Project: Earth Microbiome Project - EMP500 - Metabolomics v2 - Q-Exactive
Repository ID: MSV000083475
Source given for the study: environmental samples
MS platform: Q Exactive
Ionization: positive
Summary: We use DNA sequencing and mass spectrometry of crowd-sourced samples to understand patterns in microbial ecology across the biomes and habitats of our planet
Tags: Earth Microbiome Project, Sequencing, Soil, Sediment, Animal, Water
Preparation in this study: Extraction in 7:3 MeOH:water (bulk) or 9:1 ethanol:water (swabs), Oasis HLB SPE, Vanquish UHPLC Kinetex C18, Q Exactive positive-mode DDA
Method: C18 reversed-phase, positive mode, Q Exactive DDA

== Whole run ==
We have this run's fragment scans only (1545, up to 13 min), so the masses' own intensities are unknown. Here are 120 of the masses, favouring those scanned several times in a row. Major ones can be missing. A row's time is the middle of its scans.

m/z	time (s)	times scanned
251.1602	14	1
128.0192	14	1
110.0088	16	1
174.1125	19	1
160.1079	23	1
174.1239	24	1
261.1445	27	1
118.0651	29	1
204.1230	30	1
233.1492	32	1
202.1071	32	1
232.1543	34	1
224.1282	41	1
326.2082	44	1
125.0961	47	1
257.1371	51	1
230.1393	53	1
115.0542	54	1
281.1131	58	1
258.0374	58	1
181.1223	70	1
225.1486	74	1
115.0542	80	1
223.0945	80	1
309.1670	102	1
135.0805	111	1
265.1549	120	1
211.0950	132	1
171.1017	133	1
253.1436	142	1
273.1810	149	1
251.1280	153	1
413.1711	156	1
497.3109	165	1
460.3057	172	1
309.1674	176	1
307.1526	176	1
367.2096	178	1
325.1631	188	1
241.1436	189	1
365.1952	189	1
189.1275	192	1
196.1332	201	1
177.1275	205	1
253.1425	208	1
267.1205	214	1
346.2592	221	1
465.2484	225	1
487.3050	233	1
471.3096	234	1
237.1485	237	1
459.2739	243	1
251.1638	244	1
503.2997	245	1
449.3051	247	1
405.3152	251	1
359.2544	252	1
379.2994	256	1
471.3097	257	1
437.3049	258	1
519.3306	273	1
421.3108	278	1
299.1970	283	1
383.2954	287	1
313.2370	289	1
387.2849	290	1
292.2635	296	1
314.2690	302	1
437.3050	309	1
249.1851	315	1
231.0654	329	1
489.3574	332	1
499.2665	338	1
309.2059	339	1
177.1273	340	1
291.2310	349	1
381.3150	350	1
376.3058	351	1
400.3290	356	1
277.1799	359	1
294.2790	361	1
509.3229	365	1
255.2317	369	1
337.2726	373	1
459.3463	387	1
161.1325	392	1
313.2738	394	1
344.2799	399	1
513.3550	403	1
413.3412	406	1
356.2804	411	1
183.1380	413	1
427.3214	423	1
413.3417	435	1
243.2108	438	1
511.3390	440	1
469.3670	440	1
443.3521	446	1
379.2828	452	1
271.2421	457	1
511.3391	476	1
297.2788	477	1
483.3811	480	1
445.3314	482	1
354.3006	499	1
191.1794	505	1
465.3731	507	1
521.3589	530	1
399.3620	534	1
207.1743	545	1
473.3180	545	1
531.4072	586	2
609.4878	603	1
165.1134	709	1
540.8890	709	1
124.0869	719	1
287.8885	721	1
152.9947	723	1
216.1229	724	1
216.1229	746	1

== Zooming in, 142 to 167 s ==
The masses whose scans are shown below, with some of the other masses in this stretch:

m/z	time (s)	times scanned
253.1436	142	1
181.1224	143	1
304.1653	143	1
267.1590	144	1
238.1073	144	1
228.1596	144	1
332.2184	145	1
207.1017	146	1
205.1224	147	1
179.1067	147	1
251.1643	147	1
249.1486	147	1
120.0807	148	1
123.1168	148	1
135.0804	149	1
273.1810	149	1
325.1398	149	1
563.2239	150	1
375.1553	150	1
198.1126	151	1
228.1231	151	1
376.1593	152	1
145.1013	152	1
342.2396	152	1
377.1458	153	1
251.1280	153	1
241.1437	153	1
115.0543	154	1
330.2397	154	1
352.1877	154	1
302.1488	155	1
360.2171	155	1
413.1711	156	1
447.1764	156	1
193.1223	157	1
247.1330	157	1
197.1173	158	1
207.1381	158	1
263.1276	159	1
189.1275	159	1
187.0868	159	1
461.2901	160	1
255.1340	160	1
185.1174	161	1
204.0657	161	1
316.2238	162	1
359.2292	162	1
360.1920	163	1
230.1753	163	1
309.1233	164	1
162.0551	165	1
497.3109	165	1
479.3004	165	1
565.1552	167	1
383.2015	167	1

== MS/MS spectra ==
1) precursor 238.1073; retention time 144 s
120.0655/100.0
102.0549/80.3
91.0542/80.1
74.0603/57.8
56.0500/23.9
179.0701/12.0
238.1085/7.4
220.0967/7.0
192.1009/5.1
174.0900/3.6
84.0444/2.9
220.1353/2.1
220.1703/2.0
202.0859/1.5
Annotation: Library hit: C(NC(=O)Cc1ccccc1)(C(=O)O)C(C)O; C12H15NO4; [M+H]+.
Assigned peaks: m/z 56.0500 C3H6N+; m/z 74.0603 C3H8NO+; m/z 84.0444 C4H6NO+; m/z 91.0542 C7H7+ benzyl/tropylium; m/z 102.0549 C4H8NO2+; m/z 120.0655 C4H10NO3+ (*NC(C(=O)O)C(C)O); m/z 192.1009 C11H14NO2+ loss of CH2O2; m/z 202.0859 C12H12NO2+ loss of 2 H2O; m/z 220.0967 C12H14NO3+ loss of H2O; m/z 238.1085 C12H16NO4+ (precursor)

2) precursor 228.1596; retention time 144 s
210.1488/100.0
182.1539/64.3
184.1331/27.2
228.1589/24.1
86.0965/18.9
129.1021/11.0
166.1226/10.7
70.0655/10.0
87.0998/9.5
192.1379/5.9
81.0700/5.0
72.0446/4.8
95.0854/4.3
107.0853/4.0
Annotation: Ion formula C12H22NO3+; adduct and structure open.
Assigned peaks: m/z 70.0655 C4H8N+; m/z 72.0446 C3H6NO+; m/z 81.0700 C6H9+; m/z 86.0965 C5H12N+; m/z 95.0854 C7H11+; m/z 107.0853 C8H11+; m/z 166.1226 C10H16NO+ loss of C2H6O2; m/z 182.1539 C11H20NO+ loss of CH2O2; m/z 184.1331 C10H18NO2+ loss of C2H4O; m/z 192.1379 C12H18NO+ loss of 2 H2O; m/z 210.1488 C12H20NO2+ loss of H2O; m/z 228.1589 C12H22NO3+ (precursor)

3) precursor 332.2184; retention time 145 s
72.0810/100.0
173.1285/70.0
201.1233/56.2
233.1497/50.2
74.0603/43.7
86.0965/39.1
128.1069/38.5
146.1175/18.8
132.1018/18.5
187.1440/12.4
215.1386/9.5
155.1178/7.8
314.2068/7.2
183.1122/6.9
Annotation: Likely formula C15H29N3O5 ([M+H]+, ion C15H30N3O5+).
Chance of each structure for C15H29N3O5 [M+H]+: 0.16 Val-Thr-Leu, CC(C)CC(NC(=O)C(NC(=O)C(N)C(C)C)C(C)O)C(=O)O; 0.06 Val-Thr-Ile, CCC(C)C(NC(=O)C(NC(=O)C(N)C(C)C)C(C)O)C(=O)O; 0.78 something else
Assigned peaks: m/z 72.0810 C4H10N+; m/z 74.0603 C3H8NO+; m/z 86.0965 C5H12N+; m/z 128.1069 C7H14NO+; m/z 132.1018 C6H14NO2+; m/z 146.1175 C7H16NO2+; m/z 155.1178 C8H15N2O+; m/z 183.1122 C9H15N2O2+; m/z 187.1440 C9H19N2O2+; m/z 201.1233 C9H17N2O3+; m/z 215.1386 C10H19N2O3+; m/z 233.1497 C10H21N2O4+ loss of C5H9NO; m/z 314.2068 C15H28N3O4+ loss of H2O

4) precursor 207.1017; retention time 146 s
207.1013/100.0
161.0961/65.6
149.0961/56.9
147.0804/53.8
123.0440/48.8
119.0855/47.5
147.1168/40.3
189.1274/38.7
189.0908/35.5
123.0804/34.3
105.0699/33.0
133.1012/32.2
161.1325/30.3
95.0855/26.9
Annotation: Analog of Eremofortin B (CC(C)=C1CC2(C)C(=CC1=O)C1OC1C(O)C2C); mass difference -42.0470, -C3H6. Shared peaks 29, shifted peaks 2. That gives C12H14O3 ([M+H]+). Treat the relationship as a lead only.
Assigned peaks: m/z 95.0855 C7H11+; m/z 105.0699 C8H9+; m/z 119.0855 C9H11+ loss of C3H4O3; m/z 123.0804 C8H11O+ loss of C4H4O2; m/z 147.0804 C10H11O+ loss of C2H4O2; m/z 149.0961 C10H13O+ loss of C2H2O2; m/z 161.0961 C11H13O+ loss of CH2O2; m/z 207.1013 C12H15O3+ (precursor)

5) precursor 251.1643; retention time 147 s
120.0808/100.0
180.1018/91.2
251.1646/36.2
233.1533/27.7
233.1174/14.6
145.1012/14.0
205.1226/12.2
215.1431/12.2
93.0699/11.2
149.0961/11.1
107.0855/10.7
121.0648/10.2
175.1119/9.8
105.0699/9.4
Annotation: Mass differences fit H2O to 233.1533, 2 H2O to 215.1431, C2H6O to 205.1226. By mass alone: 149.0961 C10H13O+, 121.0648 C8H9O+, 107.0855 C8H11+, 105.0699 C8H9+, 93.0699 C7H9+. No confident formula. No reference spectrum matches.

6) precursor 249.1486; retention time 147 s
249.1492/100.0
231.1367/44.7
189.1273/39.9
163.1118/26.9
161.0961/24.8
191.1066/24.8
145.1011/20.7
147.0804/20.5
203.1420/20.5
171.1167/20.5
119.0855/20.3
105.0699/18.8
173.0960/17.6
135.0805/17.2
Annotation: Mass differences fit C2H4O2 to 189.1273. By mass alone: 171.1167 C13H15+, 163.1118 C11H15O+, 135.0805 C9H11O+, 119.0855 C9H11+, 105.0699 C8H9+. No confident formula. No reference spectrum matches.

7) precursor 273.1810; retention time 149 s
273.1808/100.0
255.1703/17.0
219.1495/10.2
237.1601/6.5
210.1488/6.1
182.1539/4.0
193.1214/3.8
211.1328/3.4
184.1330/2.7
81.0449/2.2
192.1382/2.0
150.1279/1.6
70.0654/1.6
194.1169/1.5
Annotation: Likely formula C13H24N2O4 ([M+H]+, ion C13H25N2O4+).
Assigned peaks: m/z 70.0654 C4H8N+; m/z 81.0449 C4H5N2+; m/z 150.1279 C10H16N+; m/z 182.1539 C11H20NO+ loss of C2H5NO3; m/z 184.1330 C10H18NO2+ loss of C3H7NO2; m/z 192.1382 C12H18NO+; m/z 193.1214 C12H17O2+; m/z 194.1169 C11H16NO2+; m/z 210.1488 C12H20NO2+ loss of CH5NO2; m/z 211.1328 C12H19O3+ loss of CH6N2O; m/z 219.1495 C13H19N2O+ loss of 3 H2O; m/z 237.1601 C13H21N2O2+ loss of 2 H2O; m/z 255.1703 C13H23N2O3+ loss of H2O; m/z 273.1808 C13H25N2O4+ (precursor)

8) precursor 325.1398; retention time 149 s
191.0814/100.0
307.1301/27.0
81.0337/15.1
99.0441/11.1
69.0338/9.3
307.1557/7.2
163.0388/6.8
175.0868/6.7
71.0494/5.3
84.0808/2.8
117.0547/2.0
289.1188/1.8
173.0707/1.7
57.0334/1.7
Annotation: Likely Quinoxalinedione + 2Methyl +, Cc1cc2[nH]c(=O)c(=O)n(CC(O)C(O)C(O)CO)c2cc1C (C15H20N2O6, [M+H]+). Class: Diazanaphthalenes.
Chance of each structure for C15H20N2O6 [M+H]+: 0.83 Quinoxalinedione + 2Methyl +, Cc1cc2[nH]c(=O)c(=O)n(CC(O)C(O)C(O)CO)c2cc1C; 0.17 something else
Assigned peaks: m/z 69.0338 C4H5O+; m/z 71.0494 C4H7O+; m/z 81.0337 C5H5O+; m/z 99.0441 C5H7O2+; m/z 163.0388 C9H7O3+; m/z 175.0868 C10H11N2O+; m/z 191.0814 C10H11N2O2+ (*n1c(=O)c(=O)[nH]c2cc(C)c(C)cc21)

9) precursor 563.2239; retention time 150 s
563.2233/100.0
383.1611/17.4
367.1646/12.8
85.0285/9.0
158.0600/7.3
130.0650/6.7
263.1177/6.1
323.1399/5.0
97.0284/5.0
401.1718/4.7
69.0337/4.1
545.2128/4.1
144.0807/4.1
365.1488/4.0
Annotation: Likely formula C27H34N2O11 ([M+H]+, ion C27H35N2O11+).
Assigned peaks: m/z 69.0337 C4H5O+; m/z 85.0285 C4H5O2+; m/z 97.0284 C5H5O2+; m/z 130.0650 C9H8N+; m/z 144.0807 C10H10N+; m/z 158.0600 C10H8NO+; m/z 263.1177 C17H15N2O+; m/z 323.1399 C19H19N2O3+; m/z 365.1488 C21H21N2O4+; m/z 367.1646 C21H23N2O4+; m/z 383.1611 C21H23N2O5+; m/z 401.1718 C21H25N2O6+; m/z 545.2128 C27H33N2O10+ loss of H2O; m/z 563.2233 C27H35N2O11+ (precursor)

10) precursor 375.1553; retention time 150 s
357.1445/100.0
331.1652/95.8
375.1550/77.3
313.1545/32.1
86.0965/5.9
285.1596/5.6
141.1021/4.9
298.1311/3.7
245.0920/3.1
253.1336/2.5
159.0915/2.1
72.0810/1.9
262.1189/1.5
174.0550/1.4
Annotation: Likely formula C19H22N2O6 ([M+H]+, ion C19H23N2O6+).
Assigned peaks: m/z 86.0965 C5H12N+; m/z 141.1021 C7H13N2O+; m/z 285.1596 C17H21N2O2+ loss of C2H2O4; m/z 313.1545 C18H21N2O3+ loss of CH2O3; m/z 331.1652 C18H23N2O4+ loss of CO2; m/z 357.1445 C19H21N2O5+ loss of H2O; m/z 375.1550 C19H23N2O6+ (precursor)

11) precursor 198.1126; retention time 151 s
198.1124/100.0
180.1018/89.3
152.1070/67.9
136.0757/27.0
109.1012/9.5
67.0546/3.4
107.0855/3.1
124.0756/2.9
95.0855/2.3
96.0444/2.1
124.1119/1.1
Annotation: Likely formula C10H15NO3 ([M+H]+, ion C10H16NO3+).
Assigned peaks: m/z 109.1012 C8H13+ loss of C2H3NO3; m/z 136.0757 C8H10NO+ loss of C2H6O2; m/z 152.1070 C9H14NO+ loss of CH2O2; m/z 180.1018 C10H14NO2+ loss of H2O; m/z 198.1124 C10H16NO3+ (precursor)

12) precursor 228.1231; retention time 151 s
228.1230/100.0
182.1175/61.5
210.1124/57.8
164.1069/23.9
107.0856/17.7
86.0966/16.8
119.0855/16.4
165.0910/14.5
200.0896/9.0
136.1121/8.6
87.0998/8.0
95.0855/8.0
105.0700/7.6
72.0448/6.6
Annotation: Likely formula C11H17NO4 ([M+H]+, ion C11H18NO4+).
Assigned peaks: m/z 72.0448 C3H6NO+; m/z 86.0966 C5H12N+; m/z 95.0855 C7H11+; m/z 105.0700 C8H9+; m/z 107.0856 C8H11+; m/z 119.0855 C9H11+; m/z 136.1121 C9H14N+ loss of C2H4O4; m/z 164.1069 C10H14NO+ loss of CH2O2 + H2O; m/z 165.0910 C10H13O2+ loss of CH5NO2; m/z 182.1175 C10H16NO2+ loss of CH2O2; m/z 210.1124 C11H16NO3+ loss of H2O; m/z 228.1230 C11H18NO4+ (precursor)

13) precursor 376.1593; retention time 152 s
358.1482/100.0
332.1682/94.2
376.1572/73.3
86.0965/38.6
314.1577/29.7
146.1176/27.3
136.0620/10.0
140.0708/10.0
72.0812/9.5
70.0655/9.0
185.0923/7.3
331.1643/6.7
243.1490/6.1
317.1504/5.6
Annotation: Tentative composition C19H23N2O6+. The selected precursor is its M+1 isotope peak.

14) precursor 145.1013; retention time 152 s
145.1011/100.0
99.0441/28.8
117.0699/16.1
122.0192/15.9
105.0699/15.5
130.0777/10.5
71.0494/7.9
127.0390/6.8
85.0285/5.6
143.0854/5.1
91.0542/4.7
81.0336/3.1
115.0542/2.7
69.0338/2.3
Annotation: Tentative composition C11H13+.

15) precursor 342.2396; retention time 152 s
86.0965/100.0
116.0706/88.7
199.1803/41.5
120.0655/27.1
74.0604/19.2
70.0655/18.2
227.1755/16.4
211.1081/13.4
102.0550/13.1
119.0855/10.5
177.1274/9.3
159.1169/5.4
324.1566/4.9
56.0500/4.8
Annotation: [M+H]+ of C17H31N3O4; a weak lead is Ile-Ile-Pro, CCC(C)C(N)C(=O)NC(C(=O)N1CCCC1C(=O)O)C(C)CC or something close to it.
Chance of each structure for C17H31N3O4 [M+H]+: 0.24 Ile-Ile-Pro, CCC(C)C(N)C(=O)NC(C(=O)N1CCCC1C(=O)O)C(C)CC; 0.08 Ile-Leu-Pro, CCC(C)C(N)C(=O)NC(CC(C)C)C(=O)N1CCCC1C(=O)O; 0.05 Leu-Ile-Pro, CCC(C)C(NC(=O)C(N)CC(C)C)C(=O)N1CCCC1C(=O)O; 0.05 Leu-Leu-Pro, CC(C)CC(N)C(=O)NC(CC(C)C)C(=O)N1CCCC1C(=O)O; 0.58 something else
Assigned peaks: m/z 56.0500 C3H6N+; m/z 70.0655 C4H8N+; m/z 74.0604 C3H8NO+; m/z 86.0965 C5H12N+; m/z 102.0550 C4H8NO2+; m/z 116.0706 C5H10NO2+; m/z 119.0855 C9H11+; m/z 120.0655 C4H10NO3+; m/z 177.1274 C12H17O+; m/z 199.1803 C11H23N2O+; m/z 211.1081 C10H15N2O3+; m/z 227.1755 C12H23N2O2+

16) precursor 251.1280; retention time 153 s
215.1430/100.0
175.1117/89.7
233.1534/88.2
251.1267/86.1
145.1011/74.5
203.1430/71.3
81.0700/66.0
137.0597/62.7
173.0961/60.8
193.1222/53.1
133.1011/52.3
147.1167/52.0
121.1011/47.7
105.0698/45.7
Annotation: Tentative composition C14H19O4+.
Assigned peaks: m/z 81.0700 C6H9+; m/z 105.0698 C8H9+; m/z 137.0597 C8H9O2+; m/z 173.0961 C12H13O+ loss of C2H6O3; m/z 175.1117 C12H15O+ loss of C2H4O3; m/z 193.1222 C12H17O2+ loss of C2H2O2; m/z 251.1267 C14H19O4+ (precursor)

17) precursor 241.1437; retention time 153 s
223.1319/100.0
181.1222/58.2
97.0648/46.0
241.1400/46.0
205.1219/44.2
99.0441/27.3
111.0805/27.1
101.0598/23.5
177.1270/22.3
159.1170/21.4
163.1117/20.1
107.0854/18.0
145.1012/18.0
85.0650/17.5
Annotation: Ion formula C13H21O4+; adduct and structure open.
Chance of each structure for C13H20O4 [M+H]+: 0.10 tridecane-2,5,8,11-tetrone, CCC(=O)CCC(=O)CCC(=O)CCC(C)=O; 0.06 tridecane-2,5,8,12-tetrone, CC(=O)CCCC(=O)CCC(=O)CCC(C)=O; 0.06 tridecane-2,5,9,12-tetrone, CC(=O)CCC(=O)CCCC(=O)CCC(C)=O; 0.78 something else
Assigned peaks: m/z 85.0650 C5H9O+; m/z 97.0648 C6H9O+; m/z 99.0441 C5H7O2+; m/z 101.0598 C5H9O2+; m/z 107.0854 C8H11+; m/z 111.0805 C7H11O+; m/z 163.1117 C11H15O+ loss of C2H6O3; m/z 177.1270 C12H17O+ loss of CH2O2 + H2O; m/z 181.1222 C11H17O2+ loss of C2H4O2; m/z 205.1219 C13H17O2+ loss of 2 H2O

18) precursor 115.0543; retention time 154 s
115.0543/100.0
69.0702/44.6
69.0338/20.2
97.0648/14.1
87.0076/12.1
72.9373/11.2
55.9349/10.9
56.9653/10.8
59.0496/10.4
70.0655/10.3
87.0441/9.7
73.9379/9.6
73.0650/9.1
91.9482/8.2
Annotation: Reads as inorganic or metal-containing ion. This scan alone may not settle the call.

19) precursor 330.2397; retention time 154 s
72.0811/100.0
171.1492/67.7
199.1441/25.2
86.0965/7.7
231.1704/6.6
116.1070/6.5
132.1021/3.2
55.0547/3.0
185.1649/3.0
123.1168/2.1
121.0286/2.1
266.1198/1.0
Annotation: Likely formula C16H31N3O4 ([M+H]+, ion C16H32N3O4+).
Chance of each structure for C16H31N3O4 [M+H]+: 0.29 Val-Val-Leu, CC(C)CC(NC(=O)C(NC(=O)C(N)C(C)C)C(C)C)C(=O)O; 0.18 Val-Val-Ile, CCC(C)C(NC(=O)C(NC(=O)C(N)C(C)C)C(C)C)C(=O)O; 0.53 something else
Assigned peaks: m/z 72.0811 C4H10N+; m/z 86.0965 C5H12N+; m/z 116.1070 C6H14NO+; m/z 171.1492 C9H19N2O+; m/z 199.1441 C10H19N2O2+; m/z 231.1704 C11H23N2O3+ loss of C5H9NO

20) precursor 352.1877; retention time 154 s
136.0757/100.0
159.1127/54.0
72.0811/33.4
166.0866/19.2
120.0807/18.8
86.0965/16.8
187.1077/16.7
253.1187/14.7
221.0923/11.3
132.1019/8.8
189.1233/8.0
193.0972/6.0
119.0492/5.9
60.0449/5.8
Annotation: By mass alone: 166.0866 C9H12NO2+, 136.0757 C8H10NO+, 132.1019 C6H14NO2+, 120.0807 C8H10N+, 86.0965 C5H12N+, 72.0811 C4H10N+, 60.0449 C2H6NO+. No confident formula. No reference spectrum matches. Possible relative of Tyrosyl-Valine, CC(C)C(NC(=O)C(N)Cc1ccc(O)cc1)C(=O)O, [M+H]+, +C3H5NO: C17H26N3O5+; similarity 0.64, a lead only.

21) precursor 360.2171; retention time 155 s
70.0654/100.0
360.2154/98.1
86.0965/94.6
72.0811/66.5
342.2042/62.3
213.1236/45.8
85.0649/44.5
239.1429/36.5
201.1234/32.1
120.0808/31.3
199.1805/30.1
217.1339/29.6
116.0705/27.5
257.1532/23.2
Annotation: Tentative composition C21H30NO4+.
Assigned peaks: m/z 70.0654 C4H8N+; m/z 72.0811 C4H10N+; m/z 85.0649 C5H9O+; m/z 86.0965 C5H12N+; m/z 116.0705 C5H10NO2+; m/z 120.0808 C8H10N+; m/z 239.1429 C17H19O+; m/z 257.1532 C17H21O2+; m/z 360.2154 C21H30NO4+ (precursor)

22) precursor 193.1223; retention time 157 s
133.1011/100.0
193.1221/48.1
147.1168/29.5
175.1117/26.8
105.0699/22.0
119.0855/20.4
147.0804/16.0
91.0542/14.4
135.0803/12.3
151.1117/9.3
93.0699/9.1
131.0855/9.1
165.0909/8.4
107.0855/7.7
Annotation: Likely Jasmonic acid, CCC=CCC1C(=O)CCC1CC(=O)O or a close isomer (C12H18O3, [M+H-H2O]+).
Chance of each structure for C12H18O3 [M+H-H2O]+: 0.23 Jasmonic acid, CCC=CCC1C(=O)CCC1CC(=O)O; 0.77 something else
Assigned peaks: m/z 91.0542 C7H7+; m/z 93.0699 C7H9+; m/z 105.0699 C8H9+ loss of C4H8O2; m/z 107.0855 C8H11+ loss of C4H6O2; m/z 119.0855 C9H11+ loss of C3H6O2; m/z 135.0803 C9H11O+ loss of C3H6O; m/z 147.0804 C10H11O+ loss of C2H6O; m/z 151.1117 C10H15O+ loss of C2H2O; m/z 165.0909 C10H13O2+ loss of C2H4; m/z 175.1117 C12H15O+ loss of H2O; m/z 193.1221 C12H17O2+ (precursor)

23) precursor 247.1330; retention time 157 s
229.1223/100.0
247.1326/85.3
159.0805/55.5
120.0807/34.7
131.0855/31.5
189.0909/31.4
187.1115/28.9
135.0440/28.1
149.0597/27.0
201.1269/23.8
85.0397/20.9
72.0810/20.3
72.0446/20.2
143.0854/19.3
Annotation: Mass differences fit H2O to 229.1223, CH2O2 to 201.1269, C2H4O2 to 187.1115. By mass alone: 143.0854 C11H11+, 85.0397 C3H5N2O+, 72.0810 C4H10N+, 72.0446 C3H6NO+. No confident formula. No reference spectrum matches.

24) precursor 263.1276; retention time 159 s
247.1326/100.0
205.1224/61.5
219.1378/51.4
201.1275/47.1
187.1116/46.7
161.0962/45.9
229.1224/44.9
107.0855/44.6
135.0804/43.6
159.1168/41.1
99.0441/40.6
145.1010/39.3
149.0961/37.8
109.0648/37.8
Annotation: Mass differences fit CO2 to 219.1378. By mass alone: 149.0961 C10H13O+, 135.0804 C9H11O+, 109.0648 C7H9O+, 107.0855 C8H11+, 99.0441 C5H7O2+. No confident formula. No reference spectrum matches.

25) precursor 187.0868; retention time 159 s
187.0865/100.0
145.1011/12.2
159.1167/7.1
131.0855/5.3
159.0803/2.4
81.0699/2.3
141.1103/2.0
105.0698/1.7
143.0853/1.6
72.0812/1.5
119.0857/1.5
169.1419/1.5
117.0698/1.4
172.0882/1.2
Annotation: Tentative composition C11H11N2O+. Another ion of the same compound would help confirm this.

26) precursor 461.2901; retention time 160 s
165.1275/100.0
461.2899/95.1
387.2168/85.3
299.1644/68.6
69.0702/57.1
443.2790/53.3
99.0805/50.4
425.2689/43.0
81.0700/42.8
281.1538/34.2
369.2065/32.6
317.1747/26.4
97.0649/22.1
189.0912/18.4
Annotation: Mass differences fit H2O to 443.2790, 2 H2O to 425.2689. By mass alone: 165.1275 C11H17O+, 99.0805 C6H11O+, 97.0649 C6H9O+, 81.0700 C6H9+, 69.0702 C5H9+. No confident formula. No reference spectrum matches.

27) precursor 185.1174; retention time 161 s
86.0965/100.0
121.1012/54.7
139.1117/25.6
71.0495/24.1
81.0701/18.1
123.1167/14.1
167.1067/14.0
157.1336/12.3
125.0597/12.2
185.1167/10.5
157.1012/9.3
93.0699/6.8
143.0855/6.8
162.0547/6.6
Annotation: Mass differences fit H2O to 167.1067, CH2O2 to 139.1117. By mass alone: 139.1117 C9H15O+, 125.0597 C7H9O2+, 93.0699 C7H9+, 81.0701 C6H9+, 71.0495 C4H7O+. No confident formula. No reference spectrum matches.

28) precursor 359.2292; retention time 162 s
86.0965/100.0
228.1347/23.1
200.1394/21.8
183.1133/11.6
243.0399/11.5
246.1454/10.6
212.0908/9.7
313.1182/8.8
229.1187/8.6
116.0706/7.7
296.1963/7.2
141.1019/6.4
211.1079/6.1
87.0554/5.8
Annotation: [M+H]+ of C16H30N4O5; a weak lead is Leu-Asn-Ile, CCC(C)C(NC(=O)C(CC(N)=O)NC(=O)C(N)CC(C)C)C(=O)O or something close to it.
Chance of each structure for C16H30N4O5 [M+H]+: 0.15 Leu-Asn-Ile, CCC(C)C(NC(=O)C(CC(N)=O)NC(=O)C(N)CC(C)C)C(=O)O; 0.12 Ile-Asn-Ile, CCC(C)C(N)C(=O)NC(CC(N)=O)C(=O)NC(C(=O)O)C(C)CC; 0.07 Ile-Asn-Leu, CCC(C)C(N)C(=O)NC(CC(N)=O)C(=O)NC(CC(C)C)C(=O)O; 0.06 Leu-Asn-Leu, CC(C)CC(N)C(=O)NC(CC(N)=O)C(=O)NC(CC(C)C)C(=O)O; 0.60 something else
Assigned peaks: m/z 86.0965 C5H12N+; m/z 87.0554 C3H7N2O+; m/z 116.0706 C5H10NO2+; m/z 141.1019 C7H13N2O+; m/z 183.1133 C9H15N2O2+; m/z 200.1394 C9H18N3O2+; m/z 211.1079 C10H15N2O3+; m/z 228.1347 C10H18N3O3+; m/z 229.1187 C10H17N2O4+; m/z 246.1454 C10H20N3O4+; m/z 296.1963 C15H26N3O3+ loss of CH5NO2

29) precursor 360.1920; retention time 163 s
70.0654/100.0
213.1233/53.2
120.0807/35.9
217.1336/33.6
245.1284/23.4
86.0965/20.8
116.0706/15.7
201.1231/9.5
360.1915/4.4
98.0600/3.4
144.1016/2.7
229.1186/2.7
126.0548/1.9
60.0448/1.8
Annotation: Likely Phe-Pro-Pro, NC(Cc1ccccc1)C(=O)N1CCCC1C(=O)N1CCCC1C(=O)O or a close isomer (C19H25N3O4, [M+H]+). Class: Polypeptides.
Assigned peaks: m/z 70.0654 C4H8N+; m/z 86.0965 C5H12N+; m/z 116.0706 C5H10NO2+; m/z 120.0807 C8H10N+; m/z 201.1231 C9H17N2O3+; m/z 213.1233 C10H17N2O3+; m/z 217.1336 C13H17N2O+; m/z 245.1284 C14H17N2O2+; m/z 360.1915 C19H26N3O4+ (precursor)

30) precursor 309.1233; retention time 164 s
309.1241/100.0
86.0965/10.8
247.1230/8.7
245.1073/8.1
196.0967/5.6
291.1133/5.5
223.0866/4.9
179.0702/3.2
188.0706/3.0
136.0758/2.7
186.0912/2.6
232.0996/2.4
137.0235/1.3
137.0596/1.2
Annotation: Likely formula C18H16N2O3 ([M+H]+, ion C18H17N2O3+). This scan alone may not settle the call.
Assigned peaks: m/z 136.0758 C8H10NO+; m/z 137.0235 C7H5O3+; m/z 137.0596 C8H9O2+; m/z 179.0702 C10H11O3+; m/z 186.0912 C12H12NO+; m/z 188.0706 C11H10NO2+; m/z 223.0866 C14H11N2O+ loss of C4H6O2; m/z 232.0996 C16H12N2+•; m/z 245.1073 C17H13N2+ loss of CH2O2 + H2O; m/z 247.1230 C17H15N2+ loss of CH2O3; m/z 291.1133 C18H15N2O2+ loss of H2O; m/z 309.1241 C18H17N2O3+ (precursor)

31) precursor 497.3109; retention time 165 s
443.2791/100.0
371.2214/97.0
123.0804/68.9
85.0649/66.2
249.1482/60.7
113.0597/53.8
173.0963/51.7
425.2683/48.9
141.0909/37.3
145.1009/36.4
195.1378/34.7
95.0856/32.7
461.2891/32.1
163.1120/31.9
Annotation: Likely formula C27H44O8 ([M+H]+, ion C27H45O8+).
Chance of each structure for C27H44O8 [M+H]+: 0.19 CC(O)(CO)CCC(O)C(C)(O)C1CCC2(O)C3=C(CCC12C)C1(C)CC(O)C(O)CC1C(=O)C3; 0.04 CC(C(O)CCC(C)(O)C(O)O)C1CCC2(O)C3=CC(=O)C4CC(O)C(O)CC4(C)C3CCC12C; 0.77 something else
Assigned peaks: m/z 85.0649 C5H9O+; m/z 95.0856 C7H11+; m/z 113.0597 C6H9O2+; m/z 123.0804 C8H11O+; m/z 141.0909 C8H13O2+; m/z 163.1120 C11H15O+; m/z 173.0963 C12H13O+; m/z 195.1378 C12H19O2+; m/z 249.1482 C15H21O3+; m/z 425.2683 C27H37O4+; m/z 443.2791 C27H39O5+ loss of 3 H2O; m/z 461.2891 C27H41O6+ loss of 2 H2O

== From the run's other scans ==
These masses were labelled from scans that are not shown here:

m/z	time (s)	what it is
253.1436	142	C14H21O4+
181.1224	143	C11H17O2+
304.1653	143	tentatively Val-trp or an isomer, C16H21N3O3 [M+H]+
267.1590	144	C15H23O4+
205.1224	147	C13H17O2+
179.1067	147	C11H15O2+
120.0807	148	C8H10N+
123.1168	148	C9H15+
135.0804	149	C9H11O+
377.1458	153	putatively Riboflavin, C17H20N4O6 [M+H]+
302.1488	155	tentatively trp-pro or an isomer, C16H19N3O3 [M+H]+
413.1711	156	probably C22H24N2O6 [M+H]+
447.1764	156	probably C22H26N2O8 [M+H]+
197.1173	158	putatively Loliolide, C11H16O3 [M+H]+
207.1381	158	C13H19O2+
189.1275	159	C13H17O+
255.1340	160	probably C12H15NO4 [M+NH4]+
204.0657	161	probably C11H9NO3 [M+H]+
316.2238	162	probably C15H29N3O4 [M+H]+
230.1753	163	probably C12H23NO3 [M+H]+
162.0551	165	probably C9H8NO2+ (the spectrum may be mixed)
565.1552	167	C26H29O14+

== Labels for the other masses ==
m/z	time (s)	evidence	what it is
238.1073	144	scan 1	putatively CC(O)C(NC(=O)Cc1ccccc1)C(=O)O, C12H15NO4 [M+H]+
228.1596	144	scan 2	C12H22NO3+
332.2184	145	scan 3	probably C15H29N3O5 [M+H]+
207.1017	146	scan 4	probably C12H14O3 [M+H]+
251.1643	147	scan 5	unlabelled
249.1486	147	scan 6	unlabelled
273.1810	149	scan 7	probably C13H24N2O4 [M+H]+
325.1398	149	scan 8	likely Quinoxalinedione + 2Methyl +, C15H20N2O6 [M+H]+
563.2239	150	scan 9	probably C27H34N2O11 [M+H]+
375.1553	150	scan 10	probably C19H22N2O6 [M+H]+
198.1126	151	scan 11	probably C10H15NO3 [M+H]+
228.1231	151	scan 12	probably C11H17NO4 [M+H]+
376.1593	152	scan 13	perhaps an isotope peak of C19H23N2O6+
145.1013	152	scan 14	tentatively C11H13+
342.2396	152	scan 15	tentatively Ile-Ile-Pro or an isomer, C17H31N3O4 [M+H]+
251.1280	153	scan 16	tentatively C14H19O4+
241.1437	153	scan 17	C13H21O4+
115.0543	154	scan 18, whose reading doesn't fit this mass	unlabelled
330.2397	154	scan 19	probably C16H31N3O4 [M+H]+
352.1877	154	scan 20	unlabelled
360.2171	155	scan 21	tentatively C21H30NO4+
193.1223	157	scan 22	likely Jasmonic acid or an isomer, C12H18O3 [M+H-H2O]+
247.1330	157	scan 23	unlabelled
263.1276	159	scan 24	unlabelled
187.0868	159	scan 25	tentatively C11H11N2O+
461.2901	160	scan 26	unlabelled
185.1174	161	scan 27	unlabelled
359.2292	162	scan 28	tentatively Leu-Asn-Ile or an isomer, C16H30N4O5 [M+H]+
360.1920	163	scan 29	likely Phe-Pro-Pro or an isomer, C19H25N3O4 [M+H]+
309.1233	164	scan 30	probably C18H16N2O3 [M+H]+
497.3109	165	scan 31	probably C27H44O8 [M+H]+
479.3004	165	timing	probably [M+H-H2O]+ of the molecule that gives 497.3109 (C27H44O8)
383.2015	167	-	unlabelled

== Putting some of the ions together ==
- At 165 s, 2 masses probably come from one molecule, C27H44O8: 497.3109 [M+H]+ and 479.3004 [M+H-H2O]+.